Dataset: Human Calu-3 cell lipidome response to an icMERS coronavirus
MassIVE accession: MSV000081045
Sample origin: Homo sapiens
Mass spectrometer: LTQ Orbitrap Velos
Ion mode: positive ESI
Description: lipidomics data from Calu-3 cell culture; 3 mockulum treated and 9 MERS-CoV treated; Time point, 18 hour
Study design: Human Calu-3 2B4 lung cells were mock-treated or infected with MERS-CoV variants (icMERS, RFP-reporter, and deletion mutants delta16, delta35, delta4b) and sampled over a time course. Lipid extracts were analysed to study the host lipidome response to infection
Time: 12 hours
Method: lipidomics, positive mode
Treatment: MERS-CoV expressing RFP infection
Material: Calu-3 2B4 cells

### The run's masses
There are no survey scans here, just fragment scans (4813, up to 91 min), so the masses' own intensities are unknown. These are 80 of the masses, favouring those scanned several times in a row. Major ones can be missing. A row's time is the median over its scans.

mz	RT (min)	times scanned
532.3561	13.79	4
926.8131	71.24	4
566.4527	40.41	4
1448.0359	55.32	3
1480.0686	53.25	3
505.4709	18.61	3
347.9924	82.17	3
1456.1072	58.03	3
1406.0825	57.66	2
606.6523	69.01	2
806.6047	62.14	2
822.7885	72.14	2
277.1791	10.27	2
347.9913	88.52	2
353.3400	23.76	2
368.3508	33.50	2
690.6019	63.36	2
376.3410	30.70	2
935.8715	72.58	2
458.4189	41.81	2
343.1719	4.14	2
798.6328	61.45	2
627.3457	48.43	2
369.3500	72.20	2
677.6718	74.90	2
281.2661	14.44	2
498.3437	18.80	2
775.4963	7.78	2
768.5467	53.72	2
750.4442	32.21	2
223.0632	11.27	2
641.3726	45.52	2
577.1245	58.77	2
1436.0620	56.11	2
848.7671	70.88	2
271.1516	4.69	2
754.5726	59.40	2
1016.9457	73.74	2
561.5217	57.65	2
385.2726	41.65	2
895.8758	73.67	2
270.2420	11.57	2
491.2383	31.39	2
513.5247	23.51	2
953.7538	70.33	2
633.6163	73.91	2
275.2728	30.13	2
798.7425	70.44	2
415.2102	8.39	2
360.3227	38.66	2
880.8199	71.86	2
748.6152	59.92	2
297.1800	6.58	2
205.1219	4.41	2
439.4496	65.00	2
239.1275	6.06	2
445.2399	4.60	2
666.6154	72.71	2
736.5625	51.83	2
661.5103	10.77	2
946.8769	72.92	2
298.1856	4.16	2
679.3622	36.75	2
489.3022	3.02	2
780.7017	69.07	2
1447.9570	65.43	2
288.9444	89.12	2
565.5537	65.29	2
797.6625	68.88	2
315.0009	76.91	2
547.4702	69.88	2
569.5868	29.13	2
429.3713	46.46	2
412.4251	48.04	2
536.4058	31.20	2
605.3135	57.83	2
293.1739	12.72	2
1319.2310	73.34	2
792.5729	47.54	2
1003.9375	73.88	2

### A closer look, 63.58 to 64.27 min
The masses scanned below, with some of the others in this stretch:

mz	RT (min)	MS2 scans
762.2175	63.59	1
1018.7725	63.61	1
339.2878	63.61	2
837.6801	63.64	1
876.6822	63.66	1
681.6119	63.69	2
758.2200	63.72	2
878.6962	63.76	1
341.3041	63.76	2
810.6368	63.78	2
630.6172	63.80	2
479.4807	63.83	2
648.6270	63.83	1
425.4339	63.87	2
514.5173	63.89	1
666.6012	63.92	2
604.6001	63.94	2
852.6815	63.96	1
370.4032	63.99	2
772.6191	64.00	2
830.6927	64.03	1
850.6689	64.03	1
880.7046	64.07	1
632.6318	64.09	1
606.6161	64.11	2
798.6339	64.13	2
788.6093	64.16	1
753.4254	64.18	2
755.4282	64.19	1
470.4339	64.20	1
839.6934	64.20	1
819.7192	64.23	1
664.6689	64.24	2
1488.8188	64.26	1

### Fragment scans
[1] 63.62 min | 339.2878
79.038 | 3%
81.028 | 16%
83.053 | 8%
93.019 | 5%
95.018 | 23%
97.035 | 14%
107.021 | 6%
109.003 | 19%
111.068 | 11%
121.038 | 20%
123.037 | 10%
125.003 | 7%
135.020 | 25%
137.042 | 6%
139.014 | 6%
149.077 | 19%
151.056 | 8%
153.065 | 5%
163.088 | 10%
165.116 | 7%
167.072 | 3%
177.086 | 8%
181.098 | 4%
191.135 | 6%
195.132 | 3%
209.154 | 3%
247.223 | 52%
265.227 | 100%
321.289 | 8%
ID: Ion formula C21H39O3+; adduct and structure open. This scan alone may not settle the call. Much of the strong signal is not assigned to this ion.

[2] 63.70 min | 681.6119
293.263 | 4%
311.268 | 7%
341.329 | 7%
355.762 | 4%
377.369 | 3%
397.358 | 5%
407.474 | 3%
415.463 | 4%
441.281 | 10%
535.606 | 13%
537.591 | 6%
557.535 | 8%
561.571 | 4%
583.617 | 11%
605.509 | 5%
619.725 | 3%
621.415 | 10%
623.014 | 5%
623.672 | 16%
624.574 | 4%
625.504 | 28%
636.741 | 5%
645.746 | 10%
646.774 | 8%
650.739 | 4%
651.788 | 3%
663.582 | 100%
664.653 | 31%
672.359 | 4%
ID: Ion formula probably C41H81N2O5+.
Assigned peaks:
m/z 663.582 C41H77NO5+•
m/z 583.617 C37H79N2O2+ (C4H2O3 lost)
m/z 311.268 C18H35N2O2+

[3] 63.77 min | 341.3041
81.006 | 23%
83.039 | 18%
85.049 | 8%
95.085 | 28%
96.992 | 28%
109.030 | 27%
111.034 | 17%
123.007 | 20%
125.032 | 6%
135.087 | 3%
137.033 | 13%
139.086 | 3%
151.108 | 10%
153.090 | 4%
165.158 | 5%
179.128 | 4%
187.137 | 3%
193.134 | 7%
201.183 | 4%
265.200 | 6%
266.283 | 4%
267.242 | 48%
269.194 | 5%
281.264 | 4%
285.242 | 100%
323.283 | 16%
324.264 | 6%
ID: Ion formula C21H41O3+; adduct and structure open.

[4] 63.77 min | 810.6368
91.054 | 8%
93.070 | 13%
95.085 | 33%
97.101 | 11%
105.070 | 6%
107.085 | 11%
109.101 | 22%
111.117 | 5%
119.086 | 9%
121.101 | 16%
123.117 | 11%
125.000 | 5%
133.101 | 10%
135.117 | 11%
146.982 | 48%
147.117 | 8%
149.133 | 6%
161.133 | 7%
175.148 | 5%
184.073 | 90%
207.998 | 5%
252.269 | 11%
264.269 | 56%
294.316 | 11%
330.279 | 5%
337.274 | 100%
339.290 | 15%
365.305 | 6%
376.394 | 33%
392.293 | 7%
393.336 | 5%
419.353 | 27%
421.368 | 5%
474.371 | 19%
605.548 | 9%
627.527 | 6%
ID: Ion formula probably C47H89NO7P+.
Assigned peaks:
m/z 605.548 C39H73O4+
m/z 474.371 C26H53NO4P+
m/z 421.368 C27H49O3+
m/z 419.353 C27H47O3+
m/z 393.336 C25H45O3+
m/z 392.293 C20H43NO4P+
m/z 376.394 C26H50N+
m/z 365.305 C23H41O3+
m/z 339.290 C21H39O3+
m/z 337.274 C21H37O3+
m/z 330.279 C22H36NO+
m/z 294.316 C20H40N+
m/z 264.269 C18H34N+
m/z 252.269 C17H34N+
m/z 184.073 C5H15NO4P+
m/z 175.148 C13H19+
m/z 161.133 C12H17+
m/z 149.133 C11H17+
m/z 147.117 C11H15+
m/z 135.117 C10H15+
m/z 133.101 C10H13+
m/z 125.000 C2H6O4P+
m/z 123.117 C9H15+
m/z 121.101 C9H13+
m/z 119.086 C9H11+
m/z 111.117 C8H15+
m/z 109.101 C8H13+
m/z 107.085 C8H11+
m/z 105.070 C8H9+
m/z 97.101 C7H13+
m/z 95.085 C7H11+
m/z 93.070 C7H9+
m/z 91.054 C7H7+

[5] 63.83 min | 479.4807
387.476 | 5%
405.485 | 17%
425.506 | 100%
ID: Ion formula probably C32H63O2+. This scan alone may not settle the call. Much of the strong signal is not assigned to this ion.

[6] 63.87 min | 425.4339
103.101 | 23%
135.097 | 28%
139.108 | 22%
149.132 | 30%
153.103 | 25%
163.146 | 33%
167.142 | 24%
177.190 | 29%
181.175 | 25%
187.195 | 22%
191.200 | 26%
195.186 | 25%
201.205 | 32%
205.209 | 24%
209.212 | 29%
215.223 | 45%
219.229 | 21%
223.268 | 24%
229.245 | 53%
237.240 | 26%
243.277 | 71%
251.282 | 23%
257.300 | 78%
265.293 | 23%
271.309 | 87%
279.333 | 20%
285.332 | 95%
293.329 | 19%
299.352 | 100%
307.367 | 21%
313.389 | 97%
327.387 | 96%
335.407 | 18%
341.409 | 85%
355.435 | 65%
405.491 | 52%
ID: Ion formula probably C28H57O2+. Much of the strong signal is not assigned to this ion.

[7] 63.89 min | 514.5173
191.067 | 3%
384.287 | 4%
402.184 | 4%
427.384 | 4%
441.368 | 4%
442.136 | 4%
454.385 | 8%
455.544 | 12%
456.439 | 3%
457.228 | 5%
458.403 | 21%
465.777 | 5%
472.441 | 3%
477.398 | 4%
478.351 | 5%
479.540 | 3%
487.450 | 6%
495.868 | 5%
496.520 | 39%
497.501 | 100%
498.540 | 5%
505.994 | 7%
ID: Ion formula probably C32H68NO3+. This scan alone may not settle the call. Much of the strong signal is not assigned to this ion.

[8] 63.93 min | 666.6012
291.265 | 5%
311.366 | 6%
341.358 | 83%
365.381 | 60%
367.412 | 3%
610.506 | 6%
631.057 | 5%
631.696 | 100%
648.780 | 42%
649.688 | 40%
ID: Ion formula C41H80NO5+; adduct and structure open. This scan alone may not settle the call. Much of the strong signal is not assigned to this ion.

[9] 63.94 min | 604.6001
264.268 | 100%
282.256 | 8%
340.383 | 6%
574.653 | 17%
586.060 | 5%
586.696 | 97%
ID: [M+H-H2O]+ of Cer 18:1;O2/22:0, C40H79NO3 (rule-based lipid annotation). Double-bond positions are not determined.
Assigned peaks:
m/z 264.268 C18H34N+

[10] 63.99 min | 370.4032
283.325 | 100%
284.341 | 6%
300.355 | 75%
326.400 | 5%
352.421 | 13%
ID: Ion formula C24H52NO+; adduct and structure open. This scan alone may not settle the call.

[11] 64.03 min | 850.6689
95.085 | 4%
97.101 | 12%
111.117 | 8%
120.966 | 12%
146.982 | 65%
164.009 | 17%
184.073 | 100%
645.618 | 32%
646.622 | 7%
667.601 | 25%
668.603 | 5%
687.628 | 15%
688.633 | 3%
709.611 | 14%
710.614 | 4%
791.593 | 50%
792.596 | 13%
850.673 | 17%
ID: Low-mass fragments fit 111.117 C8H15+, 97.101 C7H13+. No formula scored well. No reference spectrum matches.

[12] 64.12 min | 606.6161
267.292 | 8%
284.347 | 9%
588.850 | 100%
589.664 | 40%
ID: Ion formula probably C40H80NO2+. Much of the strong signal is not assigned to this ion.

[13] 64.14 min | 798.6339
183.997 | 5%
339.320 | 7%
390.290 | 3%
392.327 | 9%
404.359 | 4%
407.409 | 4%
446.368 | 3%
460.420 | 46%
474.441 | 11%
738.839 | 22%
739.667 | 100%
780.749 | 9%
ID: Ion formula probably C46H89NO7P+.

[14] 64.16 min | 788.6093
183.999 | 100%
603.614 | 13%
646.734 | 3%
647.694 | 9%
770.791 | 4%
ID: Ion formula probably C44H87NO8P+. This scan alone may not settle the call.

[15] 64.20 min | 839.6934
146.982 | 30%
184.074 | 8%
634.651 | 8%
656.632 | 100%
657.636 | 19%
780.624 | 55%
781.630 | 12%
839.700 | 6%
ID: C47H97N2NaO6P+; most likely C47H97N2O6P as [M+Na]+. No structure assigned.
Assigned peaks:
m/z 839.700 C47H97N2NaO6P+ precursor
m/z 780.624 C44H88NNaO6P+ (C3H9N lost)
m/z 634.651 C42H84NO2+
m/z 146.982 C2H5NaO4P+

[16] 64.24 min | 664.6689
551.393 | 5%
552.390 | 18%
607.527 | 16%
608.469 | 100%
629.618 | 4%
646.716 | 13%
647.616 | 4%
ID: Likely inorganic or metal-containing ion. This scan alone may not settle the call.

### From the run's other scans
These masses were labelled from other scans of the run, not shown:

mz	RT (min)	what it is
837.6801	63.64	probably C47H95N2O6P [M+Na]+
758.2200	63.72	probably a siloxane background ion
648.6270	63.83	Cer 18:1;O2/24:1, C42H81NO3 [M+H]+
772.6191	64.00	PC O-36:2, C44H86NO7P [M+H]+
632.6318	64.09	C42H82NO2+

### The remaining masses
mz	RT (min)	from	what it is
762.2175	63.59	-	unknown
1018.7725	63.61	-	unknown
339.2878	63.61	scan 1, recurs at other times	probably C21H39O3+ (the spectrum may be mixed) (perhaps background, or a peak's tail)
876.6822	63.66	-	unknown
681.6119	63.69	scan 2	tentatively C41H81N2O5+
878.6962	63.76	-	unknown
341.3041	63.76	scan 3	probably C21H41O3+
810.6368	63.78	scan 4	tentatively C47H89NO7P+
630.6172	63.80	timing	probably [M+H-H2O]+ of the molecule that gives 648.6270 (Cer 18:1;O2/24:1)
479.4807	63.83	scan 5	tentatively C32H63O2+ (the spectrum may be mixed)
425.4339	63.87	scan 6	tentatively C28H57O2+ (the spectrum may be mixed)
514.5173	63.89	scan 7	tentatively C32H68NO3+ (the spectrum may be mixed)
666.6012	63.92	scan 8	probably C41H80NO5+ (the spectrum may be mixed)
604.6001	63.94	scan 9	Cer 18:1;O2/22:0, C40H79NO3 [M+H-H2O]+
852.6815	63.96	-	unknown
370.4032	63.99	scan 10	probably C24H52NO+
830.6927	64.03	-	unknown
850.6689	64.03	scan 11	unknown
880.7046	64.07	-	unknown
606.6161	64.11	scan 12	tentatively C40H80NO2+ (the spectrum may be mixed)
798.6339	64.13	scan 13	tentatively C46H89NO7P+
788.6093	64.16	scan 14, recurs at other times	tentatively C44H87NO8P+ (perhaps background, or a peak's tail)
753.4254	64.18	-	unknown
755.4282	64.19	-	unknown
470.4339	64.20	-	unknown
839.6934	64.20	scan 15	probably C47H97N2O6P [M+Na]+
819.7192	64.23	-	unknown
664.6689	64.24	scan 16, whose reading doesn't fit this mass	unknown
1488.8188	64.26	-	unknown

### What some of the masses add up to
- At 63.83 min, 2 masses probably come from one molecule, Cer 18:1;O2/24:1 (C42H81NO3): 648.6270 [M+H]+ and 630.6172 [M+H-H2O]+.